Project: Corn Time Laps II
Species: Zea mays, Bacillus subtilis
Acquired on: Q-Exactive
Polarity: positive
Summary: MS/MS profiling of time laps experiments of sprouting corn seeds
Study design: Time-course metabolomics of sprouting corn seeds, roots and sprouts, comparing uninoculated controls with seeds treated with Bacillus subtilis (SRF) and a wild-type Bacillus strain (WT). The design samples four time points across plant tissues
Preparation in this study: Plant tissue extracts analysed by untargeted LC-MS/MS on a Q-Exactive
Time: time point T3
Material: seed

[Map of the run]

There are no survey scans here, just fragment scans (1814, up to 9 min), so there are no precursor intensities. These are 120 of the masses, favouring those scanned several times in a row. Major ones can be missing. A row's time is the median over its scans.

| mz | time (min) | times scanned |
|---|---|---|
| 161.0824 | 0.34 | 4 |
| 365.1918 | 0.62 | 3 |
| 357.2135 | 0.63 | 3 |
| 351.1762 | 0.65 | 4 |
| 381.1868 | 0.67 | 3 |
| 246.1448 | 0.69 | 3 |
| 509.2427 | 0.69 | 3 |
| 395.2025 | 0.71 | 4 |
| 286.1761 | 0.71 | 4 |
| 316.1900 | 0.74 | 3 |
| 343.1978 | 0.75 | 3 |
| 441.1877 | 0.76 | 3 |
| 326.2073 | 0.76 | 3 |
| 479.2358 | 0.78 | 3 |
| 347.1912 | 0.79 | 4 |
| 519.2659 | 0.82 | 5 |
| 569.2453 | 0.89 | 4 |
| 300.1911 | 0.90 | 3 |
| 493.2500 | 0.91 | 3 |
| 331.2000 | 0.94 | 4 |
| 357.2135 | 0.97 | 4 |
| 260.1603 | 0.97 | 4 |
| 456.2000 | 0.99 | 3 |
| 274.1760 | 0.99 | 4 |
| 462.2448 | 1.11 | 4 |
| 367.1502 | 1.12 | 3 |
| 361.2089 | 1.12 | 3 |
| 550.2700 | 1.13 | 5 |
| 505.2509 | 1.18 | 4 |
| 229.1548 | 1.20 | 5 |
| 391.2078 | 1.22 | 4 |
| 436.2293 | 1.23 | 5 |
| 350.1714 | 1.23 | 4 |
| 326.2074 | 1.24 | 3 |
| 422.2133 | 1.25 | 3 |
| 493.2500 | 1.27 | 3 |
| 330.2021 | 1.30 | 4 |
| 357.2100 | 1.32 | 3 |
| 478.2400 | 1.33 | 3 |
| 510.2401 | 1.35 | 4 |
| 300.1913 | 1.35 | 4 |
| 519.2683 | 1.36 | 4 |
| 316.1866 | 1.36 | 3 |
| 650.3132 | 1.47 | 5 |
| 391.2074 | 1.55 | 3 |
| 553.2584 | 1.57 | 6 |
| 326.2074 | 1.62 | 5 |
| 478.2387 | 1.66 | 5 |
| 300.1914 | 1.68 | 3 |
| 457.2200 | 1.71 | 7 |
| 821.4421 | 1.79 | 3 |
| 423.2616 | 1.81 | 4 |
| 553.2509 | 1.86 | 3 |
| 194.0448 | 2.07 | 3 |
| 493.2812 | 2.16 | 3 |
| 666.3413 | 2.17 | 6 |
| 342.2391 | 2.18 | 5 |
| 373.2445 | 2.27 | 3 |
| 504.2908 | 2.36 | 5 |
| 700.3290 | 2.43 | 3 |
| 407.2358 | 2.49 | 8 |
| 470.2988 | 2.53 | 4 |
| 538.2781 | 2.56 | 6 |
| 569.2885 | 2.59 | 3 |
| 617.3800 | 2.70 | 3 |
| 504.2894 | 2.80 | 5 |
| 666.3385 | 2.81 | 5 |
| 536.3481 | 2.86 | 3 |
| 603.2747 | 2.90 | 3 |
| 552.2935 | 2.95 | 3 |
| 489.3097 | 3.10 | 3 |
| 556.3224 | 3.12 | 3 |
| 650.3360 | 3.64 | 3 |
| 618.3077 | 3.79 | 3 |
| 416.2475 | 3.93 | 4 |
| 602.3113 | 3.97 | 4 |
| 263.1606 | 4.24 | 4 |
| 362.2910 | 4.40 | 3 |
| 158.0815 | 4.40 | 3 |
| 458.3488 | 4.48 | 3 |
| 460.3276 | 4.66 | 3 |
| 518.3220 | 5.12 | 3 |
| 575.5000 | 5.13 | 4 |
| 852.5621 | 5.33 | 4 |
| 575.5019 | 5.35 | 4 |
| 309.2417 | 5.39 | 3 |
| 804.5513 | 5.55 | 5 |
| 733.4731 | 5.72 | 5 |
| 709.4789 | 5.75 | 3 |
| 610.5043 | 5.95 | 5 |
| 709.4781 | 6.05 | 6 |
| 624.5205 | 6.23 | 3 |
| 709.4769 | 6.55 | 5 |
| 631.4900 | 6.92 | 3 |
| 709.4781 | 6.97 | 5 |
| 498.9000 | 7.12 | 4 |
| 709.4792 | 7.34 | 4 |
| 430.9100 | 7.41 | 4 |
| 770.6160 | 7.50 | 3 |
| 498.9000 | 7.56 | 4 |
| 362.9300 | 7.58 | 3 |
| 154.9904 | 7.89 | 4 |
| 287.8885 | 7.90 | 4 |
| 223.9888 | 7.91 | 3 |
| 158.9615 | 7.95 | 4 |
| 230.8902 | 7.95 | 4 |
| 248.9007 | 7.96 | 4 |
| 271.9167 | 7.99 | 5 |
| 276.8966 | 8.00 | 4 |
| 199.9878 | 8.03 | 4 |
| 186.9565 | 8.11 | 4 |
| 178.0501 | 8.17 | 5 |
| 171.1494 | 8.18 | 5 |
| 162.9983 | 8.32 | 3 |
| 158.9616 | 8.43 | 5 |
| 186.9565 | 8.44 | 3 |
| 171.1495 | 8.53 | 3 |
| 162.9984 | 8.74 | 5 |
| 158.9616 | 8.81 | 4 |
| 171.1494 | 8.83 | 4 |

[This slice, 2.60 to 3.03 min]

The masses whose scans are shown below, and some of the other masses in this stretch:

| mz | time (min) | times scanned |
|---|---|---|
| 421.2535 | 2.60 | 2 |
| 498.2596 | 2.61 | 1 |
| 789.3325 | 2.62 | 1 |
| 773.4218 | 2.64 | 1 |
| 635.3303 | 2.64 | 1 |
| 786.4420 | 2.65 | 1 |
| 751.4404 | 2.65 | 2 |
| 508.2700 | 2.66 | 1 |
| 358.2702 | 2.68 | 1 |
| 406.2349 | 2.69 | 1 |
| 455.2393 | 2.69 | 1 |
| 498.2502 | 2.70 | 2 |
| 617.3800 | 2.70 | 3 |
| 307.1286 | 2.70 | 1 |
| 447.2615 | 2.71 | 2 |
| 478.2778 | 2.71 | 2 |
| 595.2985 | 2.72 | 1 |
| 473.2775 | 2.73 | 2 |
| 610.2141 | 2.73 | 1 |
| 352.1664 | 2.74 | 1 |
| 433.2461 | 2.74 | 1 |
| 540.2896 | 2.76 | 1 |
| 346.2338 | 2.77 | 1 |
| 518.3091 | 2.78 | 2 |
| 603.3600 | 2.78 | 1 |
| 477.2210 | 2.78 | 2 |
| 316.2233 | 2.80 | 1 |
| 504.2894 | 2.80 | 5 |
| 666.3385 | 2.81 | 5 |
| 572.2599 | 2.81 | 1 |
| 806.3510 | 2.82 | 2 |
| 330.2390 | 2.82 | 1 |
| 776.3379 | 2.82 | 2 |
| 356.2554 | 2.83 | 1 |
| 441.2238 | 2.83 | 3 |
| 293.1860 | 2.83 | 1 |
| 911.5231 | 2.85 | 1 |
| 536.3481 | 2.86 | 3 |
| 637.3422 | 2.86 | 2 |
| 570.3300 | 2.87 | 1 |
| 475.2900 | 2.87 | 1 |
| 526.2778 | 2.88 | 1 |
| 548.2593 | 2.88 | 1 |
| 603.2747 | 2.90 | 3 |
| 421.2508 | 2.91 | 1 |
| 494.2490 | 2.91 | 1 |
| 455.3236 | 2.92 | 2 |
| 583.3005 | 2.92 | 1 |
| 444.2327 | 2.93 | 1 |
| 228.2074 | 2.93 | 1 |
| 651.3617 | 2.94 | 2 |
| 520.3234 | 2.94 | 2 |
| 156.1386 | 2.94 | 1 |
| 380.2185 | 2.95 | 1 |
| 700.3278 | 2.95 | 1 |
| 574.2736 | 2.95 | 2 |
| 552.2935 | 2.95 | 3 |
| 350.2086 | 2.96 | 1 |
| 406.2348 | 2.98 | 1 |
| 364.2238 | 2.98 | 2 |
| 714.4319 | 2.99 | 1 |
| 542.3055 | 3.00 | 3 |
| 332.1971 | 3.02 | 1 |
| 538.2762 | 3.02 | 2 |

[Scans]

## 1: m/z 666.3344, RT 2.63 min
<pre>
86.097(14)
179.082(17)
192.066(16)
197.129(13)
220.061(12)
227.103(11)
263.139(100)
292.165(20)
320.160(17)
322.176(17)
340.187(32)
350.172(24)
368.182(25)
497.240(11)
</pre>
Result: Best ion formula, uncertain: C31H48N5O11+. This scan alone may not settle the call.
Fragment ions:
- m/z 497.240 C25H37O10+
- m/z 368.182 C17H26N3O6+
- m/z 350.172 C17H24N3O5+
- m/z 340.187 C16H26N3O5+
- m/z 322.176 C16H24N3O4+
- m/z 320.160 C16H22N3O4+
- m/z 292.165 C15H22N3O3+
- m/z 263.139 C14H19N2O3+
- m/z 227.103 C10H15N2O4+
- m/z 197.129 C10H17N2O2+
- m/z 192.066 C10H10NO3+
- m/z 179.082 C9H11N2O2+
- m/z 86.097 C5H12N+

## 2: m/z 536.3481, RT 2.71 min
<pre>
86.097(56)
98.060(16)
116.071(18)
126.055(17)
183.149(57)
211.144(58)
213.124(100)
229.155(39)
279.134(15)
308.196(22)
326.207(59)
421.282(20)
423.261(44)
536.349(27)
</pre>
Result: Small ions: 116.071 C5H10NO2+, 86.097 C5H12N+. Possible markers: 86.097 (leucine or isoleucine immonium).

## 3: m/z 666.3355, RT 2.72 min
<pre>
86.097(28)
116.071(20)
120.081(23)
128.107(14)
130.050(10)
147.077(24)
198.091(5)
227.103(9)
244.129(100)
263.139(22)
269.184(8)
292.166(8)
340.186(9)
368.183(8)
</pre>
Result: Best ion formula, uncertain: C31H48N5O11+.
Fragment ions:
- m/z 368.183 C17H26N3O6+
- m/z 340.186 C16H26N3O5+
- m/z 292.166 C15H22N3O3+
- m/z 263.139 C14H19N2O3+
- m/z 244.129 C10H18N3O4+
- m/z 227.103 C10H15N2O4+
- m/z 198.091 C13H12NO+
- m/z 147.077 C5H11N2O3+
- m/z 130.050 C5H8NO3+
- m/z 128.107 C7H14NO+
- m/z 120.081 C8H10N+
- m/z 116.071 C5H10NO2+
- m/z 86.097 C5H12N+

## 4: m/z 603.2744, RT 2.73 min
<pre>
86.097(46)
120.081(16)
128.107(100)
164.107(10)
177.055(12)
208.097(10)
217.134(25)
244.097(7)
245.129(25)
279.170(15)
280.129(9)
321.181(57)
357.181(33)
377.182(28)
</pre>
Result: Precursor loses C12H20O10 to 279.170. Small ions: 120.081 C8H10N+, 86.097 C5H12N+. Possible markers: 120.081 (phenylalanine immonium), 86.097 (leucine or isoleucine immonium).

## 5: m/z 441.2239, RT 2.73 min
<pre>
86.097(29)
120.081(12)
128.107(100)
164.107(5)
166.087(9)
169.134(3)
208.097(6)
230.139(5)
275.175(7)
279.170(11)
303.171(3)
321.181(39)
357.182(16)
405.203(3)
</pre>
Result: Ion C21H33N2O8+, likely [M+H]+ of C21H32N2O8; structure open. Class: Carboxylic acids and derivatives.
Fragment ions:
- m/z 357.182 C20H25N2O4+
- m/z 321.181 C17H25N2O4+
- m/z 279.170 C15H23N2O3+
- m/z 275.175 C16H23N2O2+
- m/z 230.139 C11H20NO4+
- m/z 208.097 C11H14NO3+
- m/z 166.087 C9H12NO2+
- m/z 164.107 C10H14NO+
- m/z 128.107 C7H14NO+
- m/z 120.081 C8H10N+
- m/z 86.097 C5H12N+
Ranked candidates for C21H32N2O8 [M+H]+:
- 0.11 CC(C)CC(NC1OC(CO)C(O)C(O)C1O)C(=O)NC(Cc1ccccc1)C(=O)O (in silico)
- 0.89 not listed

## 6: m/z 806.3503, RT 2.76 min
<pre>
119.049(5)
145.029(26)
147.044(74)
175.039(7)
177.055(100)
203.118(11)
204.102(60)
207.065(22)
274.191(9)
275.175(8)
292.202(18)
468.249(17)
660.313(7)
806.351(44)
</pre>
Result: Ion C42H52N3O13+, likely [M+H]+ of C42H51N3O13; structure open. This scan alone may not settle the call.
Fragment ions:
- m/z 806.351 C42H52N3O13+ precursor
- m/z 468.249 C26H34N3O5+
- m/z 292.202 C16H26N3O2+
- m/z 275.175 C16H23N2O2+
- m/z 274.191 C16H24N3O+
- m/z 207.065 C11H11O4+
- m/z 204.102 C12H14NO2+
- m/z 203.118 C12H15N2O+
- m/z 177.055 C10H9O3+
- m/z 175.039 C10H7O3+
- m/z 147.044 C9H7O2+
- m/z 145.029 C9H5O2+
- m/z 119.049 C8H7O+

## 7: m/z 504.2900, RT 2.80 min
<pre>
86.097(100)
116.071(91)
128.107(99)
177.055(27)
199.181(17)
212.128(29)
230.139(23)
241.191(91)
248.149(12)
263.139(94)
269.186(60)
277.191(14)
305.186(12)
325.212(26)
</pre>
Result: Ion C23H42N3O9+, likely [M+H]+ of C23H41N3O9; structure open.
Fragment ions:
- m/z 325.212 C17H29N2O4+
- m/z 277.191 C16H25N2O2+
- m/z 269.186 C14H25N2O3+
- m/z 263.139 C14H19N2O3+
- m/z 248.149 C11H22NO5+
- m/z 241.191 C13H25N2O2+
- m/z 230.139 C11H20NO4+
- m/z 212.128 C11H18NO3+
- m/z 199.181 C11H23N2O+
- m/z 177.055 C10H9O3+
- m/z 128.107 C7H14NO+
- m/z 116.071 C5H10NO2+
- m/z 86.097 C5H12N+

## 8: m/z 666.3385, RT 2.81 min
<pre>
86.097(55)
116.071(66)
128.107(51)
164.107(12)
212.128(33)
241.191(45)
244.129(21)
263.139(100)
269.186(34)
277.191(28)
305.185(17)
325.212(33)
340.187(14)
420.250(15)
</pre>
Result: Best ion formula, uncertain: C31H48N5O11+. This scan alone may not settle the call.
Fragment ions:
- m/z 420.250 C22H34N3O5+
- m/z 340.187 C16H26N3O5+
- m/z 325.212 C17H29N2O4+
- m/z 305.185 C17H25N2O3+
- m/z 277.191 C16H25N2O2+
- m/z 269.186 C14H25N2O3+
- m/z 263.139 C14H19N2O3+
- m/z 244.129 C10H18N3O4+
- m/z 241.191 C13H25N2O2+
- m/z 212.128 C11H18NO3+
- m/z 164.107 C10H14NO+
- m/z 128.107 C7H14NO+
- m/z 116.071 C5H10NO2+
- m/z 86.097 C5H12N+

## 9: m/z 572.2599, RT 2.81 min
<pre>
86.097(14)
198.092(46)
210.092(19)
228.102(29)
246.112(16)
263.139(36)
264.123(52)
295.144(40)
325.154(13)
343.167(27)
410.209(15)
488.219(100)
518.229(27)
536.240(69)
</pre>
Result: Ion C29H38N3O9+, likely [M+H]+ of C29H37N3O9; structure open.
Fragment ions:
- m/z 536.240 C29H34N3O7+
- m/z 518.229 C29H32N3O6+
- m/z 488.219 C28H30N3O5+
- m/z 410.209 C23H28N3O4+
- m/z 343.167 C19H23N2O4+
- m/z 325.154 C19H21N2O3+
- m/z 295.144 C18H19N2O2+
- m/z 264.123 C14H18NO4+
- m/z 263.139 C14H19N2O3+
- m/z 246.112 C14H16NO3+
- m/z 228.102 C14H14NO2+
- m/z 210.092 C14H12NO+
- m/z 198.092 C13H12NO+
- m/z 86.097 C5H12N+

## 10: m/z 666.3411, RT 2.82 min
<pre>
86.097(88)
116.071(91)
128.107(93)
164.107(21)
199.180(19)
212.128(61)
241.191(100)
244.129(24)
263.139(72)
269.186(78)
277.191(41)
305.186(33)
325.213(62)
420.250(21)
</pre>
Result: Small ions: 116.071 C5H10NO2+, 86.097 C5H12N+. Possible markers: 86.097 (leucine or isoleucine immonium).

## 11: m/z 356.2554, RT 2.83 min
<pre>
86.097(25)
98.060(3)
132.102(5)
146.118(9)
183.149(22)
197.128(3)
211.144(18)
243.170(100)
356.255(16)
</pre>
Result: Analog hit: diprotin A | CCC(C)C(N)C(=O)N1CCCC1C(=O)NC(C(=O)O)C(C)CC | [M+H]+ | delta +14.0157 | +CH2. That gives C18H33N3O4 ([M+H]+). Treat the relationship as a lead only.
Fragment ions:
- m/z 356.255 C18H34N3O4+ precursor
- m/z 243.170 C12H23N2O3+
- m/z 211.144 C11H19N2O2+
- m/z 183.149 C10H19N2O+
- m/z 146.118 C7H16NO2+
- m/z 132.102 C6H14NO2+
- m/z 98.060 C5H8NO+
- m/z 86.097 C5H12N+

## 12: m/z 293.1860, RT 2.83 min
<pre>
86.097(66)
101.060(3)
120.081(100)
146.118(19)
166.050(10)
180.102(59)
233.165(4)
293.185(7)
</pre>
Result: Ion formula C16H25N2O3+; adduct and structure open.
Fragment ions:
- m/z 293.185 C16H25N2O3+ precursor
- m/z 233.165 C14H21N2O+
- m/z 180.102 C10H14NO2+
- m/z 166.050 C8H8NO3+
- m/z 146.118 C7H16NO2+
- m/z 120.081 C8H10N+
- m/z 86.097 C5H12N+

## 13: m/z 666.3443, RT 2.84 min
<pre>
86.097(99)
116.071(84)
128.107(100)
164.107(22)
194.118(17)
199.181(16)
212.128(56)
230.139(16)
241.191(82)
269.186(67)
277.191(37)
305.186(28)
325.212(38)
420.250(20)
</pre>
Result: Small ions: 164.107 C10H14NO+, 116.071 C5H10NO2+, 86.097 C5H12N+. Possible markers: 86.097 (leucine or isoleucine immonium).

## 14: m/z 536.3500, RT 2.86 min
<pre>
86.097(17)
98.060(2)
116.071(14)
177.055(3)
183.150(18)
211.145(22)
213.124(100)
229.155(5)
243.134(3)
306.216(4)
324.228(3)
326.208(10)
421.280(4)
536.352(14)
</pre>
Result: Small ions: 116.071 C5H10NO2+, 86.097 C5H12N+. Possible markers: 86.097 (leucine or isoleucine immonium).

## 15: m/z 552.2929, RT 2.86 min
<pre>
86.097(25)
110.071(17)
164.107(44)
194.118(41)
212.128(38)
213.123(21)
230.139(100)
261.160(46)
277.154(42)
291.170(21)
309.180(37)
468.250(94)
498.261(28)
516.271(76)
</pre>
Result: Best ion formula, uncertain: C27H42N3O9+.
Fragment ions:
- m/z 516.271 C27H38N3O7+
- m/z 498.261 C27H36N3O6+
- m/z 468.250 C26H34N3O5+
- m/z 309.180 C16H25N2O4+
- m/z 291.170 C16H23N2O3+
- m/z 277.154 C15H21N2O3+
- m/z 261.160 C15H21N2O2+
- m/z 230.139 C11H20NO4+
- m/z 213.123 C10H17N2O3+
- m/z 212.128 C11H18NO3+
- m/z 194.118 C11H16NO2+
- m/z 164.107 C10H14NO+
- m/z 110.071 C5H8N3+
- m/z 86.097 C5H12N+

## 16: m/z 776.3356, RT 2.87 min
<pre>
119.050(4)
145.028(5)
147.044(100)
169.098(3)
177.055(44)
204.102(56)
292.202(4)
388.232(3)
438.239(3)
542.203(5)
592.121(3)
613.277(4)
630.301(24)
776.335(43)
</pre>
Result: Ion C41H50N3O12+, likely [M+H]+ of C41H49N3O12; structure open. This scan alone may not settle the call.
Fragment ions:
- m/z 776.335 C41H50N3O12+ precursor
- m/z 630.301 C32H44N3O10+
- m/z 542.203 C28H32NO10+
- m/z 204.102 C12H14NO2+
- m/z 177.055 C10H9O3+
- m/z 147.044 C9H7O2+
- m/z 145.028 C9H5O2+

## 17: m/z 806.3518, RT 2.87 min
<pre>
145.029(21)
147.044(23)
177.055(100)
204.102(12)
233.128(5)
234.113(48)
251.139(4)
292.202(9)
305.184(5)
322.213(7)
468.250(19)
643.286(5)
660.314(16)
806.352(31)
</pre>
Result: Ion C42H52N3O13+, likely [M+H]+ of C42H51N3O13; structure open. This scan alone may not settle the call.
Fragment ions:
- m/z 806.352 C42H52N3O13+ precursor
- m/z 643.286 C33H43N2O11+
- m/z 468.250 C26H34N3O5+
- m/z 322.213 C17H28N3O3+
- m/z 292.202 C16H26N3O2+
- m/z 251.139 C13H19N2O3+
- m/z 234.113 C13H16NO3+
- m/z 233.128 C13H17N2O2+
- m/z 204.102 C12H14NO2+
- m/z 177.055 C10H9O3+
- m/z 147.044 C9H7O2+
- m/z 145.029 C9H5O2+

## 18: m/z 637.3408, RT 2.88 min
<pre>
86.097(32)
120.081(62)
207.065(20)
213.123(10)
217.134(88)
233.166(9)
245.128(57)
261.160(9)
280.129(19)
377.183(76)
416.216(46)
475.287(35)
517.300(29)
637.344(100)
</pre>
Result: Precursor loses C6H10O5 to 475.287. Small ions: 120.081 C8H10N+, 86.097 C5H12N+. Possible markers: 120.081 (phenylalanine immonium), 86.097 (leucine or isoleucine immonium).

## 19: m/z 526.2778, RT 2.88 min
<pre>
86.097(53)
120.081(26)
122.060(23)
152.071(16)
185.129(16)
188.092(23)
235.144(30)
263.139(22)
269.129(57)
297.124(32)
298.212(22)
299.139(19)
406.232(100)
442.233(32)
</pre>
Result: Ion C25H40N3O9+, likely [M+H]+ of C25H39N3O9; structure open. This ion alone may not settle the call.
Fragment ions:
- m/z 442.233 C24H32N3O5+
- m/z 406.232 C21H32N3O5+
- m/z 298.212 C15H28N3O3+
- m/z 269.129 C16H17N2O2+
- m/z 263.139 C14H19N2O3+
- m/z 235.144 C13H19N2O2+
- m/z 188.092 C8H14NO4+
- m/z 185.129 C9H17N2O2+
- m/z 152.071 C8H10NO2+
- m/z 122.060 C7H8NO+
- m/z 120.081 C8H10N+
- m/z 86.097 C5H12N+

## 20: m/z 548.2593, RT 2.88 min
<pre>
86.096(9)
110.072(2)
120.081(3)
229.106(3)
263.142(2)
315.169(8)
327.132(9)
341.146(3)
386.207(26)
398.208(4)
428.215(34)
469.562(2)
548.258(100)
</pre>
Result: Appears at about the same time as scan 19, and the two masses fit one molecule, C25H39N3O9, as [M+H]+ there and [M+Na]+ here. That would make the ion C25H39N3NaO9+.
Fragment ions:
- m/z 548.258 C25H39N3NaO9+ precursor
- m/z 428.215 C21H31N3NaO5+
- m/z 398.208 C22H28N3O4+
- m/z 341.146 C17H22N2NaO4+
- m/z 327.132 C16H20N2NaO4+
- m/z 229.106 C11H17O5+
- m/z 120.081 C8H10N+
- m/z 110.072 C5H8N3+
- m/z 86.096 C5H12N+

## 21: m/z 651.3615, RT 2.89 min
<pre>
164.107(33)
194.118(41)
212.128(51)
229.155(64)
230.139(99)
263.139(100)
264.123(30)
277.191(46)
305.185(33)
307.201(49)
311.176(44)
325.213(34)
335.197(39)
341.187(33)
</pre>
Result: Best ion formula, uncertain: C32H51N4O10+. This scan alone may not settle the call.
Fragment ions:
- m/z 341.187 C20H25N2O3+
- m/z 335.197 C18H27N2O4+
- m/z 325.213 C17H29N2O4+
- m/z 311.176 C19H23N2O2+
- m/z 307.201 C17H27N2O3+
- m/z 305.185 C17H25N2O3+
- m/z 277.191 C16H25N2O2+
- m/z 264.123 C14H18NO4+
- m/z 263.139 C14H19N2O3+
- m/z 230.139 C11H20NO4+
- m/z 229.155 C11H21N2O3+
- m/z 212.128 C11H18NO3+
- m/z 194.118 C11H16NO2+
- m/z 164.107 C10H14NO+

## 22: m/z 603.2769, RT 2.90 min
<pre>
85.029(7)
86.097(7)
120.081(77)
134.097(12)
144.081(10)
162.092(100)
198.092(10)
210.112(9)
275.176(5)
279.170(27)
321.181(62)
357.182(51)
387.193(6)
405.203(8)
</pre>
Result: Best ion formula, uncertain: C27H43N2O13+.
Fragment ions:
- m/z 405.203 C21H29N2O6+
- m/z 321.181 C17H25N2O4+
- m/z 279.170 C15H23N2O3+
- m/z 275.176 C16H23N2O2+
- m/z 210.112 C11H16NO3+
- m/z 198.092 C13H12NO+
- m/z 162.092 C10H12NO+
- m/z 144.081 C10H10N+
- m/z 134.097 C9H12N+
- m/z 120.081 C8H10N+
- m/z 86.097 C5H12N+
- m/z 85.029 C4H5O2+

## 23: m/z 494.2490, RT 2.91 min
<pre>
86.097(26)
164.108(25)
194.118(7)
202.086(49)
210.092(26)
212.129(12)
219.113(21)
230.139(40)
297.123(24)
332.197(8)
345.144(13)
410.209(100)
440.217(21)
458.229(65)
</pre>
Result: Ion C24H36N3O8+, likely [M+H]+ of C24H35N3O8; structure open.
Fragment ions:
- m/z 458.229 C24H32N3O6+
- m/z 440.217 C24H30N3O5+
- m/z 410.209 C23H28N3O4+
- m/z 345.144 C18H21N2O5+
- m/z 332.197 C18H26N3O3+
- m/z 297.123 C14H19NO6+•
- m/z 230.139 C11H20NO4+
- m/z 219.113 C12H15N2O2+
- m/z 212.129 C11H18NO3+
- m/z 210.092 C14H12NO+
- m/z 202.086 C12H12NO2+
- m/z 194.118 C11H16NO2+
- m/z 164.108 C10H14NO+
- m/z 86.097 C5H12N+
Ranked candidates for C24H35N3O8 [M+H]+:
- 0.09 COC(=O)C(Cc1c[nH]c2ccccc12)NC(=O)C(CC(C)C)NCC(=O)C(O)C(O)C(O)CO (in silico)
- 0.03 CCC(C)C(NCC(=O)C(O)C(O)C(O)CO)C(=O)NC(Cc1c[nH]c2ccccc12)C(=O)OC (in silico)
- 0.88 not listed

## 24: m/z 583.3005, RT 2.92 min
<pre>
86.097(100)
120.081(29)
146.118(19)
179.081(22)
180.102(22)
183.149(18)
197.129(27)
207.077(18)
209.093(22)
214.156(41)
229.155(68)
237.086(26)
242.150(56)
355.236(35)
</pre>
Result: Small ions: 120.081 C8H10N+, 86.097 C5H12N+. Possible markers: 120.081 (phenylalanine immonium), 86.097 (leucine or isoleucine immonium).

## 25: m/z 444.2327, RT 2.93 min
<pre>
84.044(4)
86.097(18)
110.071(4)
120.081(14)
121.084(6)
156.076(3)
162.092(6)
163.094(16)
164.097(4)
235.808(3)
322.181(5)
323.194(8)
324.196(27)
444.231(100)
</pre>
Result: Small ions: 156.076 C6H10N3O2+, 120.081 C8H10N+, 86.097 C5H12N+, 84.044 C4H6NO+. Possible markers: 120.081 (phenylalanine immonium), 86.097 (leucine or isoleucine immonium).

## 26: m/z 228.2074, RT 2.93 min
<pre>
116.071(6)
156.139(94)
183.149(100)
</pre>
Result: Best ion formula, uncertain: C12H26N3O+.
Fragment ions:
- m/z 183.149 C10H19N2O+
- m/z 156.139 C9H18NO+

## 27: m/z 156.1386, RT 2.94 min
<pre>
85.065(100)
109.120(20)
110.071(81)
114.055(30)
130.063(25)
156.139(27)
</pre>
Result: Ion formula C9H18NO+; adduct and structure open.

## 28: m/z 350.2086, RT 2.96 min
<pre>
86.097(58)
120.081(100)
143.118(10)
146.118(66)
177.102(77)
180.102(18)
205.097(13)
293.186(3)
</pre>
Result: Ion C18H28N3O4+, likely [M+H]+ of C18H27N3O4; structure open.
Fragment ions:
- m/z 205.097 C11H13N2O2+
- m/z 180.102 C10H14NO2+
- m/z 177.102 C10H13N2O+
- m/z 146.118 C7H16NO2+
- m/z 143.118 C7H15N2O+
- m/z 120.081 C8H10N+
- m/z 86.097 C5H12N+

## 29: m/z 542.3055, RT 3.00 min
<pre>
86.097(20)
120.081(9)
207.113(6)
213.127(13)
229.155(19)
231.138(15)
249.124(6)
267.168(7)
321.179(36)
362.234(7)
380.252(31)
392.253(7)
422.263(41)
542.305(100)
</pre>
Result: Ion formula C24H45N3NaO9+; adduct and structure open.
Fragment ions:
- m/z 542.305 C24H45N3NaO9+ precursor
- m/z 380.252 C18H35N3NaO4+
- m/z 362.234 C21H32NO4+
- m/z 321.179 C15H26N2NaO4+
- m/z 267.168 C12H24N2NaO3+
- m/z 231.138 C15H19O2+
- m/z 229.155 C11H21N2O3+
- m/z 213.127 C15H17O+
- m/z 120.081 C8H10N+
- m/z 86.097 C5H12N+

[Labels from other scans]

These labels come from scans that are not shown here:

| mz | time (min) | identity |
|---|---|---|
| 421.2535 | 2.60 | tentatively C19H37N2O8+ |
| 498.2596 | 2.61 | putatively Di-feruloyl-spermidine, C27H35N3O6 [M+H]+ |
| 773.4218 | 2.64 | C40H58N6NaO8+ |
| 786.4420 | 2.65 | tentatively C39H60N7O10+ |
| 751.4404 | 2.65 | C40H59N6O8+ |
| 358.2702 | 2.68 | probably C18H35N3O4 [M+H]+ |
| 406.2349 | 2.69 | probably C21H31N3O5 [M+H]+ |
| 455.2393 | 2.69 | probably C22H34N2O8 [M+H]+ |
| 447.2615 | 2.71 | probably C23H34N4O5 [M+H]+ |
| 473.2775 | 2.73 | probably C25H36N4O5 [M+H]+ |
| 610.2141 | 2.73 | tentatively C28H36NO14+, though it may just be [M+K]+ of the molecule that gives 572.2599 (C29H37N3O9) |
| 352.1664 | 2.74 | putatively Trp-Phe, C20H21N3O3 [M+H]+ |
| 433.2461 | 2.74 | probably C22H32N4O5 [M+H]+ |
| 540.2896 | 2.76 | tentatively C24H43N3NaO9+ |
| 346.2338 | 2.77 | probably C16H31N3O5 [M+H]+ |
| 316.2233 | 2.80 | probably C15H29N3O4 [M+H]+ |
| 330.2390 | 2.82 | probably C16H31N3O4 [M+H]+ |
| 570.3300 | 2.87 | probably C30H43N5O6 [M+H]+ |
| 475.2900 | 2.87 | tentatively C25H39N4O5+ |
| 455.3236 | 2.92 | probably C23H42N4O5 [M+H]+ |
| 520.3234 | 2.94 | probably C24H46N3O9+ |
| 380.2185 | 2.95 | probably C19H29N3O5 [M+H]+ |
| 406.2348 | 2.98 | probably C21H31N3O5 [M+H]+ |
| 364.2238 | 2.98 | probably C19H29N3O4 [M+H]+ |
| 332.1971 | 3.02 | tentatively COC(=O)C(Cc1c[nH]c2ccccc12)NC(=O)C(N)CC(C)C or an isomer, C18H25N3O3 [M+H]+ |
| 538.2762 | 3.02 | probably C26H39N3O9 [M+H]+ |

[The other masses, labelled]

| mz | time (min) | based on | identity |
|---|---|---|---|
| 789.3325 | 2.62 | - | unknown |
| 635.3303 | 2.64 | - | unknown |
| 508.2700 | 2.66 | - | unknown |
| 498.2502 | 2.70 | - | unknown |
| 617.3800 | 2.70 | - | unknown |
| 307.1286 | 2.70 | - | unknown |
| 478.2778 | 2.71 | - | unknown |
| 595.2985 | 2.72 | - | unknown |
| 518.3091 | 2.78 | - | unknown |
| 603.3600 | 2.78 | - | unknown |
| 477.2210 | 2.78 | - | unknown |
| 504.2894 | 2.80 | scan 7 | probably C23H41N3O9 [M+H]+ |
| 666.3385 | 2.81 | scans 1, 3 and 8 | tentatively C31H48N5O11+ |
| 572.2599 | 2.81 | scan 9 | probably C29H37N3O9 [M+H]+ |
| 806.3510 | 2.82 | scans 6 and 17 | probably C42H51N3O13 [M+H]+ |
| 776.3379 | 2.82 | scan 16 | probably C41H49N3O12 [M+H]+ |
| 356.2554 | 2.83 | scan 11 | probably C18H33N3O4 [M+H]+ |
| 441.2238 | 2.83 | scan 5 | probably C21H32N2O8 [M+H]+ |
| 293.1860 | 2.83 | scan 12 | C16H25N2O3+ |
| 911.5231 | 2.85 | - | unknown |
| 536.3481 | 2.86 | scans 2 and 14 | unknown |
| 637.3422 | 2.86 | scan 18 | unknown |
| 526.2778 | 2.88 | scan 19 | probably C25H39N3O9 [M+H]+ |
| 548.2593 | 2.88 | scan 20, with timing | probably [M+Na]+ of the molecule that gives 526.2778 (C25H39N3O9) |
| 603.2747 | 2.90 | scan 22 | tentatively C27H43N2O13+ |
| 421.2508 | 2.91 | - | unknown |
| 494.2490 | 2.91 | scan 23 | probably C24H35N3O8 [M+H]+ |
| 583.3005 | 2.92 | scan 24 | unknown |
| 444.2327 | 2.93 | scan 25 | unknown |
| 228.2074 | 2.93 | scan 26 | tentatively C12H26N3O+ |
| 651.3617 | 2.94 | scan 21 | tentatively C32H51N4O10+ |
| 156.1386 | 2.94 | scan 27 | probably C9H18NO+ |
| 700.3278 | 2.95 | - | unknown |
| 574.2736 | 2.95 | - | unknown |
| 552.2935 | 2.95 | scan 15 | tentatively C27H42N3O9+ |
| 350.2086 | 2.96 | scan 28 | probably C18H27N3O4 [M+H]+ |
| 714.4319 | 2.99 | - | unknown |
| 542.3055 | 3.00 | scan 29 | C24H45N3NaO9+ |

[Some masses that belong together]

- At 2.88 min, 2 masses probably come from one molecule, C25H39N3O9: 526.2778 [M+H]+ and 548.2593 [M+Na]+.